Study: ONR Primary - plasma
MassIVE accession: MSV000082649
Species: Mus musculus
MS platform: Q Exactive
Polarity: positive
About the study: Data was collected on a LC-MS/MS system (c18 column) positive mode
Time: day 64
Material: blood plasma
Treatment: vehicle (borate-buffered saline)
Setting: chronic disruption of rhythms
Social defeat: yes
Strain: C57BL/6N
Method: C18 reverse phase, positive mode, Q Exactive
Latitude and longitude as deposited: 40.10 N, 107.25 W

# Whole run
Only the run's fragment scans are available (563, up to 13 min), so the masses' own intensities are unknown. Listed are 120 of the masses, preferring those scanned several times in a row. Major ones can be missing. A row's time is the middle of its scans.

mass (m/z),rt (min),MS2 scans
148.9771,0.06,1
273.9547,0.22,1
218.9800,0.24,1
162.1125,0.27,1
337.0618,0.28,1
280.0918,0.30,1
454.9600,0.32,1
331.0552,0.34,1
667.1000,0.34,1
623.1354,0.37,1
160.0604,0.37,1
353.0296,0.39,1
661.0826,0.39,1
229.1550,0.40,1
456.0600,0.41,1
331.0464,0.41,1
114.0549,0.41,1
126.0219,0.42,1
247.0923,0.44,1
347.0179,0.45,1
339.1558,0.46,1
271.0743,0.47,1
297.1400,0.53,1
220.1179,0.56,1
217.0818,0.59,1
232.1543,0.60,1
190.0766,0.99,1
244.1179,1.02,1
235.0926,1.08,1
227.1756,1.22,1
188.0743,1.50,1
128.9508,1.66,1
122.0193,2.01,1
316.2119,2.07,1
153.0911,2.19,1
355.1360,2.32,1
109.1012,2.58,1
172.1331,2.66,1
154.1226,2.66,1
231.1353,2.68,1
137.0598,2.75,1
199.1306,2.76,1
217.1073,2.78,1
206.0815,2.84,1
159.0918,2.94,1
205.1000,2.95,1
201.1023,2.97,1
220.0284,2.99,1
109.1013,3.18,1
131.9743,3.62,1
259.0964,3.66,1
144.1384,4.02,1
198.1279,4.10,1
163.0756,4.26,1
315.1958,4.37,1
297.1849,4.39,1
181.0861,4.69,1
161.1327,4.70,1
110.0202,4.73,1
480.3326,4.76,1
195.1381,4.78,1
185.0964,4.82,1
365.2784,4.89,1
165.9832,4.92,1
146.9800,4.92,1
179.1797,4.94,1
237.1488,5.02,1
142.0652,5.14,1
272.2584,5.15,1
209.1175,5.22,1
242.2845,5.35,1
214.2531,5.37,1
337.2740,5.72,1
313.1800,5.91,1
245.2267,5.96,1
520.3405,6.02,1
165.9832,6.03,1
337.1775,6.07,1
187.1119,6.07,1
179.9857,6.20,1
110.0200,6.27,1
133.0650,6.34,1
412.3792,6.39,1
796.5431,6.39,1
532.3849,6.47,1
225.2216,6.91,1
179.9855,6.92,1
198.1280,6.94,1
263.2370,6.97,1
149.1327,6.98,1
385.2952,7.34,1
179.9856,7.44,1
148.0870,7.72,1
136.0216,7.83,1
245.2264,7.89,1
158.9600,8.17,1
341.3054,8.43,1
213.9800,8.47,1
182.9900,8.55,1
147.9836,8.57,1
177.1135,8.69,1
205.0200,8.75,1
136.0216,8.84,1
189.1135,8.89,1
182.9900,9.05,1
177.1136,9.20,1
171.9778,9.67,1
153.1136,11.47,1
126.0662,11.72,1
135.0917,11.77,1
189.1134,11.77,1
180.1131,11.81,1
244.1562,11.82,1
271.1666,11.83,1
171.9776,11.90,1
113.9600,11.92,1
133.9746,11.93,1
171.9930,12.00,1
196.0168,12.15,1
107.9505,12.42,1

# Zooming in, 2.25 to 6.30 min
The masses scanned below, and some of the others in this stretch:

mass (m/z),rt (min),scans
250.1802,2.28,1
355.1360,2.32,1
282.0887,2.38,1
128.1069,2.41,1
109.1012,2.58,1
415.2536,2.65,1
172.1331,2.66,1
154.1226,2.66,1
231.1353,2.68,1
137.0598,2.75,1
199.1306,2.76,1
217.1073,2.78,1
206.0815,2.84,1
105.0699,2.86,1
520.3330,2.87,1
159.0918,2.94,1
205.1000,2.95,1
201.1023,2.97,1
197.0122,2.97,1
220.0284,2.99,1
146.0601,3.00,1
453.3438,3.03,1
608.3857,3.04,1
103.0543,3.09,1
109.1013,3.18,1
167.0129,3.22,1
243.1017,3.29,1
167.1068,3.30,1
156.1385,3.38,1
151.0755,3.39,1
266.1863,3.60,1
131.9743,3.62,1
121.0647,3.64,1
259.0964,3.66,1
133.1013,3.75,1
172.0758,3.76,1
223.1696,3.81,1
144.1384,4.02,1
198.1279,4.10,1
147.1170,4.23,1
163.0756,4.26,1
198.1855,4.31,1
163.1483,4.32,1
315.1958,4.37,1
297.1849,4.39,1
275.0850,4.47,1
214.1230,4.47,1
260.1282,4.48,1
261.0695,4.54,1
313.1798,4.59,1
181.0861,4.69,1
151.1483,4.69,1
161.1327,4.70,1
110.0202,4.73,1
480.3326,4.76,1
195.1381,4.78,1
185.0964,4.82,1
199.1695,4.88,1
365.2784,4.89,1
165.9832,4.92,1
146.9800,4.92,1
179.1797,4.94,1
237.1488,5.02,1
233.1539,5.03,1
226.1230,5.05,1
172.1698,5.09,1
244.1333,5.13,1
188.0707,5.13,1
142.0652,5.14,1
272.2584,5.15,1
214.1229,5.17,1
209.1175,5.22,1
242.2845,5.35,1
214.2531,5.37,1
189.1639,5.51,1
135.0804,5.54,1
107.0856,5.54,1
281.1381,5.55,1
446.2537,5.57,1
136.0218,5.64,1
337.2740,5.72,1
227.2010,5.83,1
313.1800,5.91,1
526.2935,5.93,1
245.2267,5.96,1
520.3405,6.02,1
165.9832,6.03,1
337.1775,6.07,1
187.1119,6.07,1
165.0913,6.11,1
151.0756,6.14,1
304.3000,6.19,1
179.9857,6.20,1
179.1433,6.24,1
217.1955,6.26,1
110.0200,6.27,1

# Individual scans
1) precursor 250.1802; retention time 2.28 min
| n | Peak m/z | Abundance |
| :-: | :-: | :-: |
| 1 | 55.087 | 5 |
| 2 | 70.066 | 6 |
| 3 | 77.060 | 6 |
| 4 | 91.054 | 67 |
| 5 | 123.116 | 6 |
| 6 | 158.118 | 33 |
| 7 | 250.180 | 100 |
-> Likely formula C15H23NO2 ([M+H]+, ion C15H24NO2+).
Annotated peaks: 250.180 C15H24NO2+ precursor; 158.118 C8H16NO2+ loss of C7H8; 123.116 C9H15+; 91.054 C7H7+; 77.060 C3H9O2+
Possible structures for C15H23NO2 [M+H]+ (probability): 1-phenylmethoxy-3-piperidin-1-ylpropan-2-ol, OC(COCc1ccccc1)CN1CCCCC1, p=0.12; [1-(2-phenylmethoxyethyl)piperidin-4-yl]methanol, OCC1CCN(CCOCc2ccccc2)CC1, p=0.05; O=C(CCCCCCCO)NCc1ccccc1 (in silico), p=0.04; not listed, p=0.79

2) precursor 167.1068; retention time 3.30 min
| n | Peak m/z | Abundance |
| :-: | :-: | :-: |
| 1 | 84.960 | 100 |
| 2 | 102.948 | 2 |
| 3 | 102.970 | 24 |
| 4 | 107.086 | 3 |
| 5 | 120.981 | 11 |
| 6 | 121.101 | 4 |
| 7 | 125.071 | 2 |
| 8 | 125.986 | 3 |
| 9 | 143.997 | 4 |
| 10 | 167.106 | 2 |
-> Tentative composition C10H15O2+. Some main peaks are unassigned, so the spectrum may be mixed.

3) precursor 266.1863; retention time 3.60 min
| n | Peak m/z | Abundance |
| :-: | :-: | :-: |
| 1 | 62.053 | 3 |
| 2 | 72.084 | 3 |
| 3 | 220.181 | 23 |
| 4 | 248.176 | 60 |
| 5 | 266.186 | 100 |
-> Composition C14H24N3O2+; not identified further.
Annotated peaks: 266.186 C14H24N3O2+ precursor; 248.176 C14H22N3O+ loss of H2O; 220.181 C13H22N3+ loss of CH2O2
Possible structures for C14H23N3O2 [M+H]+ (probability): CCCn1cnc2c1CCC(CCCN)(C(=O)O)C2, p=0.12; not listed, p=0.88

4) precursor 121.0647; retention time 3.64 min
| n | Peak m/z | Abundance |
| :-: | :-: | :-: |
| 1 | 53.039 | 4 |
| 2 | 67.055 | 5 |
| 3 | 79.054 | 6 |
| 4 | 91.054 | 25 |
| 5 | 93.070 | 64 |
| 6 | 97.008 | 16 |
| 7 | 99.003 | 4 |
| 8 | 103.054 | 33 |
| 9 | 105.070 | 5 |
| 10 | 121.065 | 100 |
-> Composition C8H9O+; not identified further. Class: Benzene and substituted derivatives.
Annotated peaks: 121.065 C8H9O+ precursor; 103.054 C8H7+ loss of H2O; 93.070 C7H9+ loss of CO; 91.054 C7H7+ loss of CH2O; 79.054 C6H7+ loss of C2H2O; 67.055 C5H7+ loss of C3H2O; 53.039 C4H5+ loss of C4H4O

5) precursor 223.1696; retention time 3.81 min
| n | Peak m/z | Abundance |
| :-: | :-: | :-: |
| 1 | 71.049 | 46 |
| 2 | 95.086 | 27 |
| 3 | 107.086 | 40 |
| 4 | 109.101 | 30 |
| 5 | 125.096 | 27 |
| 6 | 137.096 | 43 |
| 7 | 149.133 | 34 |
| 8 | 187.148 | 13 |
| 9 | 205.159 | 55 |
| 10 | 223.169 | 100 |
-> Composition C14H23O2+; not identified further.
Annotated peaks: 223.169 C14H23O2+ precursor; 205.159 C14H21O+ loss of H2O; 187.148 C14H19+ loss of 2 H2O; 149.133 C11H17+ loss of C3H6O2; 137.096 C9H13O+ loss of C5H10O; 125.096 C8H13O+ loss of C6H10O; 109.101 C8H13+; 107.086 C8H11+; 95.086 C7H11+; 71.049 C4H7O+

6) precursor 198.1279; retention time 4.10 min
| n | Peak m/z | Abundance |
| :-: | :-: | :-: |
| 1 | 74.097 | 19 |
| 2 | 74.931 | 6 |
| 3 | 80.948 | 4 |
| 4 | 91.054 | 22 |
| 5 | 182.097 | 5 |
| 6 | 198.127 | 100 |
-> Composition C14H16N+; not identified further.

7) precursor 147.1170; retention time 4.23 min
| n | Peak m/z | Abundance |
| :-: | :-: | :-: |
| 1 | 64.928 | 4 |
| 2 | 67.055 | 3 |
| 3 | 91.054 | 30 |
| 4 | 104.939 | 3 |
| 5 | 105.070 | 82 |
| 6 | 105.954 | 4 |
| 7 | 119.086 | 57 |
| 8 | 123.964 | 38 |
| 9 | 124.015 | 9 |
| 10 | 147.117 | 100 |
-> Composition C11H15+; not identified further.
Annotated peaks: 147.117 C11H15+ precursor; 119.086 C9H11+ loss of C2H4; 105.070 C8H9+ loss of C3H6; 91.054 C7H7+ loss of C4H8; 67.055 C5H7+ loss of C6H8

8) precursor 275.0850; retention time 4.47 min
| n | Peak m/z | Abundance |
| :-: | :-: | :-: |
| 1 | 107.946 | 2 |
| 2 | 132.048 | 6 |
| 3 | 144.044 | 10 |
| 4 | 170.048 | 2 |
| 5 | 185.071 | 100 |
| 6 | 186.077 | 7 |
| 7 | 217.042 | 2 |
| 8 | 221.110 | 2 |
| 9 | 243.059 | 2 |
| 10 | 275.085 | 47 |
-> C14H15N2O2S+ fits the precursor's mass; [M+H]+ of C14H14N2O2S. Structure not assigned.
Annotated peaks: 275.085 C14H15N2O2S+ precursor; 185.071 C11H9N2O+ loss of C3H6OS; 144.044 C9H6NO+; 132.048 C5H10NOS+

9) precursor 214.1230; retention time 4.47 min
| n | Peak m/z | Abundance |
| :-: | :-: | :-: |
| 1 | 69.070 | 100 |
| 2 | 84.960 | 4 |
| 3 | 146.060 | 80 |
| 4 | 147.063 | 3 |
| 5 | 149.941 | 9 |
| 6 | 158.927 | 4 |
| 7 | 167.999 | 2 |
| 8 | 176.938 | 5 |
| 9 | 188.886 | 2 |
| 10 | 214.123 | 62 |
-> Composition C14H16NO+; not identified further.
Annotated peaks: 214.123 C14H16NO+ precursor; 146.060 C9H8NO+ loss of C5H8; 69.070 C5H9+
Possible structures for C14H15NO [M+H]+ (probability): 1-(3-methylbut-2-enyl)indole-3-carbaldehyde, CC(C)=CCn1cc(C=O)c2ccccc21, p=0.27; 1-(2-methylbut-3-en-2-yl)indole-3-carbaldehyde, C=CC(C)(C)n1cc(C=O)c2ccccc21, p=0.14; not listed, p=0.59

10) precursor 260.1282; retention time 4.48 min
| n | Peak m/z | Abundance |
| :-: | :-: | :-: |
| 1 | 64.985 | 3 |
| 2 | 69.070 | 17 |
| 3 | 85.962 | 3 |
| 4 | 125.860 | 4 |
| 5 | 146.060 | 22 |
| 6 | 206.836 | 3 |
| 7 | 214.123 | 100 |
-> Composition C15H18NO3+; not identified further.
Annotated peaks: 214.123 C14H16NO+ loss of CH2O2; 146.060 C9H8NO+; 69.070 C5H9+

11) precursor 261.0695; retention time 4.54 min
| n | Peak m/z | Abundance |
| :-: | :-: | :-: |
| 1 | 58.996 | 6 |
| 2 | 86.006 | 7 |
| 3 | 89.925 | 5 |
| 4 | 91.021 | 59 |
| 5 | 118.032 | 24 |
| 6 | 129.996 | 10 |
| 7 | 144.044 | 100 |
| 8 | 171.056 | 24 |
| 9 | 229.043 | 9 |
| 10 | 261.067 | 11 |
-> Composition C13H13N2O2S+; not identified further.
Annotated peaks: 261.067 C13H13N2O2S+ precursor; 229.043 C12H9N2OS+ loss of CH4O; 171.056 C10H7N2O+ loss of C3H6OS; 144.044 C9H6NO+; 129.996 C4H4NO2S+; 118.032 C4H8NOS+; 91.021 C3H7OS+; 86.006 C3H4NS+; 58.996 C2H3S+

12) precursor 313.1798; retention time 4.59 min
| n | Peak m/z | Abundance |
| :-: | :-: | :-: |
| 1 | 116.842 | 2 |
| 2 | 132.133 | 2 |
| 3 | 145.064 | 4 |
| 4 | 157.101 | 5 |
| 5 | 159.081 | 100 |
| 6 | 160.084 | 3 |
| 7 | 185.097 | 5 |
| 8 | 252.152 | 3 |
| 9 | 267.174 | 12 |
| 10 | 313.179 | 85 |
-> Composition C20H25O3+; not identified further. Class: Prenol lipids.
Annotated peaks: 313.179 C20H25O3+ precursor; 267.174 C19H23O+ loss of CH2O2; 185.097 C13H13O+; 159.081 C11H11O+; 157.101 C12H13+; 145.064 C10H9O+

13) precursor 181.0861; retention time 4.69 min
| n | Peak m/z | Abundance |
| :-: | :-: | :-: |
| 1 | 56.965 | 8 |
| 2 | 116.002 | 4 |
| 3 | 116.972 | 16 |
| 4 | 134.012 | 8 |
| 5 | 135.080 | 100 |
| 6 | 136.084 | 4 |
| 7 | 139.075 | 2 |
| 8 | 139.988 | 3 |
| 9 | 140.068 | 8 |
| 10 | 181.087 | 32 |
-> Likely formula C10H12O3 ([M+H]+, ion C10H13O3+).
Annotated peaks: 181.087 C10H13O3+ precursor; 135.080 C9H11O+ loss of CH2O2

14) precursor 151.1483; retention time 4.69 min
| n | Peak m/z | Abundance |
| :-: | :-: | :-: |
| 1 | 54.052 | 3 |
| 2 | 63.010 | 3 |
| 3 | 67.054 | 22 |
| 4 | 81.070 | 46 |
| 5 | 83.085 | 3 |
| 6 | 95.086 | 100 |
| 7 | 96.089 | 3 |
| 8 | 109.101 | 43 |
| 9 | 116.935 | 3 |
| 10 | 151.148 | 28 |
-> Composition C11H19+; not identified further.
Annotated peaks: 151.148 C11H19+ precursor; 109.101 C8H13+ loss of C3H6; 95.086 C7H11+ loss of C4H8; 81.070 C6H9+ loss of C5H10; 67.054 C5H7+ loss of C6H12

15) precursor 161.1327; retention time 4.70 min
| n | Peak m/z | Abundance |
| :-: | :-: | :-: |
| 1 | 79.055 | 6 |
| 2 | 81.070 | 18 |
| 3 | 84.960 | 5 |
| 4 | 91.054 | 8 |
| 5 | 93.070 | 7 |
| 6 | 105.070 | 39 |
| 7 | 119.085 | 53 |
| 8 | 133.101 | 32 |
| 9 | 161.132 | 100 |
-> Composition C12H17+; not identified further.
Annotated peaks: 161.132 C12H17+ precursor; 133.101 C10H13+ loss of C2H4; 119.085 C9H11+ loss of C3H6; 105.070 C8H9+ loss of C4H8; 93.070 C7H9+ loss of C5H8; 91.054 C7H7+ loss of C5H10; 81.070 C6H9+ loss of C6H8; 79.055 C6H7+ loss of C6H10

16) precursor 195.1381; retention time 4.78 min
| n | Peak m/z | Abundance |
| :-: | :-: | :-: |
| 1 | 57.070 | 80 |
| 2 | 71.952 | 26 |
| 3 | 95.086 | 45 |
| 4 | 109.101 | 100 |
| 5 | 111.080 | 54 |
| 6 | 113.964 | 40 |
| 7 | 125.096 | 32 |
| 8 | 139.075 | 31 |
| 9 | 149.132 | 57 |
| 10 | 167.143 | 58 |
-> Composition C12H19O2+; not identified further.
Annotated peaks: 167.143 C11H19O+ loss of CO; 149.132 C11H17+ loss of CH2O2; 139.075 C8H11O2+ loss of C4H8; 125.096 C8H13O+ loss of C4H6O; 111.080 C7H11O+ loss of C5H8O; 109.101 C8H13+ loss of C4H6O2; 95.086 C7H11+; 57.070 C4H9+

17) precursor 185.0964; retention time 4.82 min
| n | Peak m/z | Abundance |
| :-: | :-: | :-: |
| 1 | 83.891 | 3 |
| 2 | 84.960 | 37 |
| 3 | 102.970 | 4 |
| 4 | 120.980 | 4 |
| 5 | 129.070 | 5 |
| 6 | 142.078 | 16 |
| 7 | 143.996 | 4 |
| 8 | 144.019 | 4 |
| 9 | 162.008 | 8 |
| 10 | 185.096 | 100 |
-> Tentative composition C13H13O+. This spectrum alone may not be enough to confirm it.

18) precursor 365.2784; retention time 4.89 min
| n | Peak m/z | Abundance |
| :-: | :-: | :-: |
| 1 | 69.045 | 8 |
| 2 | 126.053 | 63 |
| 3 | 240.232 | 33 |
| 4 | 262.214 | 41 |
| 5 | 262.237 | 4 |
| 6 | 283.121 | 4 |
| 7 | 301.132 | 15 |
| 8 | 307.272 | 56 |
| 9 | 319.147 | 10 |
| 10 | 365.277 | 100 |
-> [M+Na]+ of C19H38N2O3: Lauramidopropyl betaine, CCCCCCCCCCCC(=O)NCCC[N+](C)(C)CC(=O)[O-], or an isomer much like it. Class: Carboxylic acids and derivatives.
Annotated peaks: 365.277 C19H38N2NaO3+ precursor; 307.272 C17H36N2NaO+ loss of C2H2O2; 262.237 C14H32NO3+; 262.214 C15H29NNaO+; 240.232 C15H30NO+; 126.053 C4H9NNaO2+; 69.045 C3H5N2+

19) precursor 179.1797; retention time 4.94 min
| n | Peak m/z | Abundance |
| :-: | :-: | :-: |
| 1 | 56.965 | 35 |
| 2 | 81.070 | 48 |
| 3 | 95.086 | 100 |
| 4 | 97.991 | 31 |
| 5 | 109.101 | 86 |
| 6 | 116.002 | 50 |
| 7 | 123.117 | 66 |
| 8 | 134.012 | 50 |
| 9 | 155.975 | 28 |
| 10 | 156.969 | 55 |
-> Composition C13H23+; not identified further.
Annotated peaks: 123.117 C9H15+ loss of C4H8; 109.101 C8H13+ loss of C5H10; 95.086 C7H11+ loss of C6H12; 81.070 C6H9+ loss of C7H14

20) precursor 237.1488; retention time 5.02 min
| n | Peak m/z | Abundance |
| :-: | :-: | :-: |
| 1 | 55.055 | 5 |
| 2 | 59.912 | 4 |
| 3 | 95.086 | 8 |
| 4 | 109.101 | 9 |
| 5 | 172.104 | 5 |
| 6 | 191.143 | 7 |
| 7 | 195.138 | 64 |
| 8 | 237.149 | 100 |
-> Composition C14H21O3+; not identified further.
Annotated peaks: 237.149 C14H21O3+ precursor; 195.138 C12H19O2+ loss of C2H2O; 191.143 C13H19O+ loss of CH2O2; 109.101 C8H13+; 95.086 C7H11+; 55.055 C4H7+

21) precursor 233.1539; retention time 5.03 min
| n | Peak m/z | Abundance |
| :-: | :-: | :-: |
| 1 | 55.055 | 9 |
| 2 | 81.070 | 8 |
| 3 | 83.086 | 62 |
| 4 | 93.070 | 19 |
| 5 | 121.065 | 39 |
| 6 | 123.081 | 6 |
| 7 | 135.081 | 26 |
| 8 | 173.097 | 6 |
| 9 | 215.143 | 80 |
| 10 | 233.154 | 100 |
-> Composition C15H21O2+; not identified further.
Annotated peaks: 233.154 C15H21O2+ precursor; 215.143 C15H19O+ loss of H2O; 173.097 C12H13O+ loss of C3H8O; 135.081 C9H11O+ loss of C6H10O; 123.081 C8H11O+; 121.065 C8H9O+; 93.070 C7H9+; 83.086 C6H11+; 81.070 C6H9+; 55.055 C4H7+

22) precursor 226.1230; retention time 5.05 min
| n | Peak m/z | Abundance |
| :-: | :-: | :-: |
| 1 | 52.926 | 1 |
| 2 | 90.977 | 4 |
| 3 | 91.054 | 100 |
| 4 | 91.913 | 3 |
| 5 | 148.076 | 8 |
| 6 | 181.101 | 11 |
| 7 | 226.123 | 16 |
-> Composition C15H16NO+; not identified further.
Annotated peaks: 226.123 C15H16NO+ precursor; 181.101 C14H13+ loss of CH3NO; 148.076 C9H10NO+ loss of C6H6; 91.054 C7H7+

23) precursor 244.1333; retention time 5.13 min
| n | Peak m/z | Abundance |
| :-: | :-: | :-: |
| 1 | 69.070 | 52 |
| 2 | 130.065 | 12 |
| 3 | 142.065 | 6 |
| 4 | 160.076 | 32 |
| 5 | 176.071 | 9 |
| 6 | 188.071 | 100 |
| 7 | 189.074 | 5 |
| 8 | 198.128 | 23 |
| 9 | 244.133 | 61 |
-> Likely formula C15H17NO2 ([M+H]+, ion C15H18NO2+). Class: Indoles and derivatives.
Annotated peaks: 244.133 C15H18NO2+ precursor; 198.128 C14H16N+ loss of CH2O2; 188.071 C11H10NO2+ loss of C4H8; 176.071 C10H10NO2+ loss of C5H8; 160.076 C10H10NO+ loss of C5H8O; 142.065 C10H8N+; 130.065 C9H8N+; 69.070 C5H9+
Possible structures for C15H17NO2 [M+H]+ (probability): Monaprenylindole A, CC(C)=CCc1ccc2c(CC(=O)O)c[nH]c2c1, p=0.10; CC(C)=CCOC(=O)Cc1c[nH]c2ccccc12 (in silico), p=0.06; not listed, p=0.84

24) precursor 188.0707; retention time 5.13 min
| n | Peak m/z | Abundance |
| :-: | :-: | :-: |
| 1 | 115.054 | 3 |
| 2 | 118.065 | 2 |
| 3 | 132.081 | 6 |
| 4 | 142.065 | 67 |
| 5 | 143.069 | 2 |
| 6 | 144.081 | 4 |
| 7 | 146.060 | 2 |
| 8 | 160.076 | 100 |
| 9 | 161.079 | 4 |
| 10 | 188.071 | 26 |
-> Composition C11H10NO2+; not identified further.
Annotated peaks: 188.071 C11H10NO2+ precursor; 160.076 C10H10NO+ loss of CO; 142.065 C10H8N+ loss of CH2O2; 132.081 C9H10N+ loss of C2O2

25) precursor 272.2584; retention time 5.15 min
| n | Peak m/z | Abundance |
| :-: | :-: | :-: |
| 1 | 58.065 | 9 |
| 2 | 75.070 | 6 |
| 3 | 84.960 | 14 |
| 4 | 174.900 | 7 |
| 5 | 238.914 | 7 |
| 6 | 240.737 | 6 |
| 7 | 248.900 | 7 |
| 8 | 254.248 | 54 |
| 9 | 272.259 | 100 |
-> Composition C16H34NO2+; not identified further.
Annotated peaks: 272.259 C16H34NO2+ precursor; 254.248 C16H32NO+ loss of H2O; 58.065 C3H8N+
Possible structures for C16H33NO2 [M+H]+ (probability): 3-dehydrohexadecasphinganine, CCCCCCCCCCCCCC(=O)C(N)CO, p=0.11; 13-(propylamino)tridecanoic acid, CCCNCCCCCCCCCCCCC(=O)O, p=0.06; 14-(ethylamino)tetradecanoic acid, CCNCCCCCCCCCCCCCC(=O)O, p=0.04; not listed, p=0.79

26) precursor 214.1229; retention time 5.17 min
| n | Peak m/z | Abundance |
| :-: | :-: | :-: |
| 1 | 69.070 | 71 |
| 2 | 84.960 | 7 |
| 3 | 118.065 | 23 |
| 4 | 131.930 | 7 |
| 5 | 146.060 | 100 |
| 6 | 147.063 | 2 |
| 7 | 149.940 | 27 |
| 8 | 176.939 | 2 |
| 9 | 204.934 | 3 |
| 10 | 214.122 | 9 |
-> Composition C14H16NO+; not identified further.
Annotated peaks: 214.122 C14H16NO+ precursor; 146.060 C9H8NO+ loss of C5H8; 118.065 C8H8N+ loss of C6H8O; 69.070 C5H9+
Possible structures for C14H15NO [M+H]+ (probability): 1-(3-methylbut-2-enyl)indole-3-carbaldehyde, CC(C)=CCn1cc(C=O)c2ccccc21, p=0.41; 1-(2-methylbut-3-en-2-yl)indole-3-carbaldehyde, C=CC(C)(C)n1cc(C=O)c2ccccc21, p=0.14; not listed, p=0.45

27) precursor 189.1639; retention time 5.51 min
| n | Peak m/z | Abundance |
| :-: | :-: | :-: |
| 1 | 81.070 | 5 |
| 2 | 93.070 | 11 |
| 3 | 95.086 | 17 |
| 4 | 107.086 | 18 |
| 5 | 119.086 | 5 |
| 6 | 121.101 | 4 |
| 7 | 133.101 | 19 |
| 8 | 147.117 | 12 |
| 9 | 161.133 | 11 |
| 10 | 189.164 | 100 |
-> Composition C14H21+; not identified further.
Annotated peaks: 189.164 C14H21+ precursor; 161.133 C12H17+ loss of C2H4; 147.117 C11H15+ loss of C3H6; 133.101 C10H13+ loss of C4H8; 121.101 C9H13+ loss of C5H8; 119.086 C9H11+ loss of C5H10; 107.086 C8H11+ loss of C6H10; 95.086 C7H11+ loss of C7H10; 93.070 C7H9+ loss of C7H12; 81.070 C6H9+

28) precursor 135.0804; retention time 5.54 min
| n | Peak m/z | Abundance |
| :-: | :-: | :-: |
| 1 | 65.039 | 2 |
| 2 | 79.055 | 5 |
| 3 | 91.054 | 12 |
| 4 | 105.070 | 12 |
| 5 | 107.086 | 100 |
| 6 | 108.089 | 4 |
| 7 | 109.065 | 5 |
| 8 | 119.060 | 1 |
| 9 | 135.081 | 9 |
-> Composition C9H11O+; not identified further. Class: Benzene and substituted derivatives. Possibly formed in the source.
Annotated peaks: 135.081 C9H11O+ precursor; 109.065 C7H9O+ loss of C2H2; 107.086 C8H11+ loss of CO; 105.070 C8H9+ loss of CH2O; 91.054 C7H7+ loss of C2H4O; 79.055 C6H7+ loss of C3H4O

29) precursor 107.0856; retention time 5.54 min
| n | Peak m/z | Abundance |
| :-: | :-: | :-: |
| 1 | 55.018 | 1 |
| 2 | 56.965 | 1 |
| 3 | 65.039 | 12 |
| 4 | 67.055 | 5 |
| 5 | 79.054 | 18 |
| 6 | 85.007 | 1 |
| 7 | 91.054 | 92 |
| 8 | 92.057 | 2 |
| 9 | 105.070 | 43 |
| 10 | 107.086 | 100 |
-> Composition C8H11+; not identified further.
Annotated peaks: 107.086 C8H11+ precursor; 91.054 C7H7+ loss of CH4; 79.054 C6H7+ loss of C2H4; 67.055 C5H7+ loss of C3H4; 65.039 C5H5+ loss of C3H6

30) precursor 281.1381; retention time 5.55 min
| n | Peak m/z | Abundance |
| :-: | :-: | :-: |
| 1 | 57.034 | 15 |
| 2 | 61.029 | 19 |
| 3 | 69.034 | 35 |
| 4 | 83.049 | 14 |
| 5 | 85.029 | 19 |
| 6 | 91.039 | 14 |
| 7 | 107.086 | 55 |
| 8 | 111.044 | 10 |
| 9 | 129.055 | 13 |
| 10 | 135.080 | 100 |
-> Composition C15H21O5+; not identified further.
Annotated peaks: 135.080 C9H11O+; 129.055 C6H9O3+; 111.044 C6H7O2+; 107.086 C8H11+; 91.039 C3H7O3+; 85.029 C4H5O2+; 83.049 C5H7O+; 69.034 C4H5O+; 61.029 C2H5O2+; 57.034 C3H5O+
Possible structures for C15H22O6 [M+H-H2O]+ (probability): Cc1ccc(C2OC(CO)C(O)C(C(O)CO)O2)cc1C, p=0.27; Cc1ccc(C2OCC(O)C(C(O)C(O)CO)O2)cc1C, p=0.09; Cc1ccc(C2OCC(O)C(C(O)C(O)CO)O2)c(C)c1, p=0.07; not listed, p=0.57

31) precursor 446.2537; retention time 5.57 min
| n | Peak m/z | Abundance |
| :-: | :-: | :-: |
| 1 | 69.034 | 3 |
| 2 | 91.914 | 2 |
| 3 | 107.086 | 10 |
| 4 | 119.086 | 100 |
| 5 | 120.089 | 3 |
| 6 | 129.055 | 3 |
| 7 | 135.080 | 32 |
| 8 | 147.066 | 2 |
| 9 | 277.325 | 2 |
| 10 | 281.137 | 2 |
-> Likely formula C25H32O6 ([M+NH4]+, ion C25H36NO6+).
Annotated peaks: 135.080 C9H11O+; 119.086 C9H11+; 107.086 C8H11+
Possible structures for C25H32O6 [M+NH4]+ (probability): Cc1ccc(C2OC(C(O)CO)C3OC(c4ccc(C)c(C)c4)OC(C)C3O2)cc1C, p=0.13; Cc1ccc(C2OC3COC(c4ccc(C(C)C)cc4)OC3C(C(O)CO)O2)cc1C, p=0.09; Cc1ccc(C2OCC3OC(c4ccc(C(C)C)cc4)OC(C(O)CO)C3O2)cc1C, p=0.05; not listed, p=0.73

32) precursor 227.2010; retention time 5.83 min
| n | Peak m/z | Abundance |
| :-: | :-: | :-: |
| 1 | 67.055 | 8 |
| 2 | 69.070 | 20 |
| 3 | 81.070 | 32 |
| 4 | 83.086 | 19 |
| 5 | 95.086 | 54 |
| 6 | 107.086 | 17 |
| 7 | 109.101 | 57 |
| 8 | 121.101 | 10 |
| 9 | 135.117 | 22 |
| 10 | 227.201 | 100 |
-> Likely formula C14H26O2 ([M+H]+, ion C14H27O2+).
Annotated peaks: 227.201 C14H27O2+ precursor; 121.101 C9H13+; 109.101 C8H13+; 107.086 C8H11+; 95.086 C7H11+; 83.086 C6H11+; 81.070 C6H9+; 69.070 C5H9+; 67.055 C5H7+
Possible structures for C14H26O2 [M+H]+ (probability): oxacyclopentadecan-8-one, O=C1CCCCCCCOCCCCCC1, p=0.06; 14-hydroxytetradec-9-en-2-one, CC(=O)CCCCCCC=CCCCCO, p=0.05; tetradeca-5,9-diene-1,14-diol, OCCCCC=CCCC=CCCCCO, p=0.04; not listed, p=0.85

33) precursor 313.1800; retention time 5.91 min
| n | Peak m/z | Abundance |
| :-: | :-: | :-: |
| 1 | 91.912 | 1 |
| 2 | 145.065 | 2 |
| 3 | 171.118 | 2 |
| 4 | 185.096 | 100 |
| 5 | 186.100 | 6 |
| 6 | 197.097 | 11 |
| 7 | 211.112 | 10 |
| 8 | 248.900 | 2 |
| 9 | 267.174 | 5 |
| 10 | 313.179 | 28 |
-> Composition C20H25O3+; not identified further. Class: Prenol lipids.
Annotated peaks: 313.179 C20H25O3+ precursor; 267.174 C19H23O+ loss of CH2O2; 211.112 C15H15O+; 197.097 C14H13O+; 185.096 C13H13O+

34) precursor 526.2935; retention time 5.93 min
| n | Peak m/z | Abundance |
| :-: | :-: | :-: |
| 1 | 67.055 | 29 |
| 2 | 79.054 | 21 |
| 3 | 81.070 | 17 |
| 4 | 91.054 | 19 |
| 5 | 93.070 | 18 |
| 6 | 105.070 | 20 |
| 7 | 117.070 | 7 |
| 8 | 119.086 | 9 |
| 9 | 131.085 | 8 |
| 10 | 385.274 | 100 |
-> Level 3: LPE 22:6 | C27H44NO7P | [M+H]+.
Annotated peaks: 385.274 C25H37O3+; 131.085 C10H11+; 119.086 C9H11+; 117.070 C9H9+; 105.070 C8H9+; 93.070 C7H9+; 91.054 C7H7+; 81.070 C6H9+; 79.054 C6H7+; 67.055 C5H7+

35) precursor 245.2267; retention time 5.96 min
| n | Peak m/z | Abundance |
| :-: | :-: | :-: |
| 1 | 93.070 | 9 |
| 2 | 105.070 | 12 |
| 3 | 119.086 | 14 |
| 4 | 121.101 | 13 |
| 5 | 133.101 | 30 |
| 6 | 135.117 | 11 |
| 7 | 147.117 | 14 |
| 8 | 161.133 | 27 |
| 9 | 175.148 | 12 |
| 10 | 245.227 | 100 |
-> Composition C18H29+; not identified further.
Annotated peaks: 245.227 C18H29+ precursor; 175.148 C13H19+ loss of C5H10; 161.133 C12H17+ loss of C6H12; 147.117 C11H15+ loss of C7H14; 135.117 C10H15+; 133.101 C10H13+; 121.101 C9H13+; 119.086 C9H11+; 105.070 C8H9+; 93.070 C7H9+

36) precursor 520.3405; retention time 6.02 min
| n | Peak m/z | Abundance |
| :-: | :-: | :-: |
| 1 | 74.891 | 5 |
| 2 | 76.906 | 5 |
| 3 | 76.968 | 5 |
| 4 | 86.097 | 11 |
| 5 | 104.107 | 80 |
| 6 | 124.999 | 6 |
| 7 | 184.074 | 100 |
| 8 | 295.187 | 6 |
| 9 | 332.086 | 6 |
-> [M+H]+ of LPC 18:2, C26H50NO7P (rule-based lipid annotation).
Annotated peaks: 184.074 C5H15NO4P+; 124.999 C2H6O4P+; 104.107 C5H14NO+; 86.097 C5H12N+

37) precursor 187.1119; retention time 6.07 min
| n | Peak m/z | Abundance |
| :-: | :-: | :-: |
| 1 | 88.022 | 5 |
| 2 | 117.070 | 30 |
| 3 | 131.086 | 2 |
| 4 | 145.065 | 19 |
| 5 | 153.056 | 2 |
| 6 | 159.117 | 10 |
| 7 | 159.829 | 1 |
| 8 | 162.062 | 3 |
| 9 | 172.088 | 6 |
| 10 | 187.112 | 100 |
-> Composition C13H15O+; not identified further.
Annotated peaks: 187.112 C13H15O+ precursor; 172.088 C12H12O+•; 159.117 C12H15+ loss of CO; 145.065 C10H9O+ loss of C3H6; 131.086 C10H11+ loss of C3H4O; 117.070 C9H9+ loss of C4H6O

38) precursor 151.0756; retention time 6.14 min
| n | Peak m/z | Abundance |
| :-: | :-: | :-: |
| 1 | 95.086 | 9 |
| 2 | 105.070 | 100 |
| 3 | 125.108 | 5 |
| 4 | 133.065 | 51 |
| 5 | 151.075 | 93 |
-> Likely formula C9H10O2 ([M+H]+, ion C9H11O2+).
Annotated peaks: 151.075 C9H11O2+ precursor; 133.065 C9H9O+ loss of H2O; 105.070 C8H9+ loss of CH2O2; 95.086 C7H11+ loss of C2O2
Possible structures for C9H10O2 [M+H]+ (probability): Hydrocinnamic acid, O=C(O)CCc1ccccc1, p=0.10; not listed, p=0.90

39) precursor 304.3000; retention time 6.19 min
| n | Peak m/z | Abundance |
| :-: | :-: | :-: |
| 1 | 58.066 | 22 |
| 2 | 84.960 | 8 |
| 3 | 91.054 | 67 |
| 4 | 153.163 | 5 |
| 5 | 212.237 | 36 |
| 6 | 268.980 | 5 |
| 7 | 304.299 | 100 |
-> [M]+ of C21H38N: Benzododecinium, CCCCCCCCCCCC[N+](C)(C)Cc1ccccc1, or an isomer much like it. Class: Benzene and substituted derivatives.
Annotated peaks: 304.299 C21H38N+ precursor; 212.237 C14H30N+ loss of C7H8; 91.054 C7H7+; 58.066 C3H8N+

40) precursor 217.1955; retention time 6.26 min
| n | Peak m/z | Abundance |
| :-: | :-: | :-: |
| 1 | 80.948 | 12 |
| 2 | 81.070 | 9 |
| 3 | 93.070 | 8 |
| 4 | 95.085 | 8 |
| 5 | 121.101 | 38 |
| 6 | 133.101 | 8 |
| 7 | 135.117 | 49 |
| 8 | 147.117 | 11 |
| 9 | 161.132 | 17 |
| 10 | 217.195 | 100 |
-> Composition C16H25+; not identified further.
Annotated peaks: 217.195 C16H25+ precursor; 161.132 C12H17+ loss of C4H8; 147.117 C11H15+ loss of C5H10; 135.117 C10H15+ loss of C6H10; 133.101 C10H13+ loss of C6H12; 121.101 C9H13+ loss of C7H12; 95.085 C7H11+; 93.070 C7H9+; 81.070 C6H9+

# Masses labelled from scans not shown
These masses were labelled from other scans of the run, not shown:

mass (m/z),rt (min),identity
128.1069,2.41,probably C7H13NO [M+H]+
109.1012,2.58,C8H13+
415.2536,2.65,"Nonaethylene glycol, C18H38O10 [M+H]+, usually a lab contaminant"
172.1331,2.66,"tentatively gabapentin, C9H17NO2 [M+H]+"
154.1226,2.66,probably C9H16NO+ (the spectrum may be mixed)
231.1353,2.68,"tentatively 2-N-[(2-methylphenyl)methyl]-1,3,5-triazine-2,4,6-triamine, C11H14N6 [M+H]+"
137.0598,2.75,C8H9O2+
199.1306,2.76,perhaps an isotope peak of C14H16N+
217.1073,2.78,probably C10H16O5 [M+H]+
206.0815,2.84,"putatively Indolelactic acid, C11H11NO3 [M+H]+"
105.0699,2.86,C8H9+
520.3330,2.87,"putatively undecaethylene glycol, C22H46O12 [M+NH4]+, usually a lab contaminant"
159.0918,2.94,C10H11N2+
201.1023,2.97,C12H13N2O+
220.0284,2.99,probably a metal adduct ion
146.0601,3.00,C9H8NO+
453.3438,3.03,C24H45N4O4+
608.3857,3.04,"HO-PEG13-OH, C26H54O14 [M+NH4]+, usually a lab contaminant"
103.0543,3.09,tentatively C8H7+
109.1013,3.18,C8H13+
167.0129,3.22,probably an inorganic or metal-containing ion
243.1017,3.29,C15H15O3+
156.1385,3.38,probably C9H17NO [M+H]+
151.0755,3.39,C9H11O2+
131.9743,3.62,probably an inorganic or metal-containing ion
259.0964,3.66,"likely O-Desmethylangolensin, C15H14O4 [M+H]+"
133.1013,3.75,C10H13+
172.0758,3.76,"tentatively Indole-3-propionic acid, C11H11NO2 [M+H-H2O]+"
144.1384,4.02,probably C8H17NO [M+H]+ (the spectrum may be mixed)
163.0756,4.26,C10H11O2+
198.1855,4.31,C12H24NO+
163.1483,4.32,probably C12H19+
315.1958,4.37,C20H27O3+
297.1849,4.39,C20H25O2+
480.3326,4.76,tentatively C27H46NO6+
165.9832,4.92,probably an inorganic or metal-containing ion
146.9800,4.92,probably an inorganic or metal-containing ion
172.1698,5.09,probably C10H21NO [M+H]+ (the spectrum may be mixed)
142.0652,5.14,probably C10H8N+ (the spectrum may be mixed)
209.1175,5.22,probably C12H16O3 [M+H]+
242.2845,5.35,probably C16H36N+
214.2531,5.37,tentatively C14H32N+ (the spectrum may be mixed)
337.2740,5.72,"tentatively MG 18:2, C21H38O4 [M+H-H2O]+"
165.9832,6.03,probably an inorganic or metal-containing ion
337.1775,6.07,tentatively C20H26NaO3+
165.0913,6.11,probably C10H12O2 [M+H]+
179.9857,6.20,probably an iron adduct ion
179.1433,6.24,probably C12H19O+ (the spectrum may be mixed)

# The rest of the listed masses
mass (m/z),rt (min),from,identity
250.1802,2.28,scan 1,probably C15H23NO2 [M+H]+
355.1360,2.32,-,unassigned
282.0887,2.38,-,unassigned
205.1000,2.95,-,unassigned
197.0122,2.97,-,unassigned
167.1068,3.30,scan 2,tentatively C10H15O2+ (the spectrum may be mixed)
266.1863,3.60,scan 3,C14H24N3O2+
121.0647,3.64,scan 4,C8H9O+
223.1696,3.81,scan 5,C14H23O2+
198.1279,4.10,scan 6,probably C14H16N+
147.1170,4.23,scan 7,C11H15+
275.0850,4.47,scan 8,probably C14H14N2O2S [M+H]+
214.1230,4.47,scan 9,C14H16NO+
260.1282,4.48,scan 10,C15H18NO3+
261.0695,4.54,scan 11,C13H13N2O2S+
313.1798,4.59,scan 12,C20H25O3+
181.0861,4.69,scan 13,probably C10H12O3 [M+H]+
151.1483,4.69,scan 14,C11H19+
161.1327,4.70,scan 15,C12H17+
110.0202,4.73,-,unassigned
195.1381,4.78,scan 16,C12H19O2+
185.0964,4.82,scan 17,tentatively C13H13O+
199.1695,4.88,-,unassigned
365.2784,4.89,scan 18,"Lauramidopropyl betaine or an isomer, C19H38N2O3 [M+Na]+, usually a lab contaminant"
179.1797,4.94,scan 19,C13H23+
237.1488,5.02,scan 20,C14H21O3+
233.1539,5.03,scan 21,C15H21O2+
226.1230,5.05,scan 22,C15H16NO+
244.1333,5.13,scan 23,probably C15H17NO2 [M+H]+
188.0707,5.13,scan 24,C11H10NO2+
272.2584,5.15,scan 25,C16H34NO2+
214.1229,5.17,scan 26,C14H16NO+
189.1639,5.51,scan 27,C14H21+
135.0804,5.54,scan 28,C9H11O+
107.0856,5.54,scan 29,C8H11+
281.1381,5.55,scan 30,C15H21O5+
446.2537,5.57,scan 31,probably C25H32O6 [M+NH4]+
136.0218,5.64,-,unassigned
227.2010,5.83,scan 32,probably C14H26O2 [M+H]+
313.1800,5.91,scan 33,C20H25O3+
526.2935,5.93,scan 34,"LPE 22:6, C27H44NO7P [M+H]+"
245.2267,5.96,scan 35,C18H29+
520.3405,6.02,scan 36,"LPC 18:2, C26H50NO7P [M+H]+"
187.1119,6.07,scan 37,C13H15O+
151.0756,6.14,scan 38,probably C9H10O2 [M+H]+
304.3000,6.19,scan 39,"Benzododecinium or an isomer, C21H38N [M]+, usually a lab contaminant"
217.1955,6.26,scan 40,C16H25+
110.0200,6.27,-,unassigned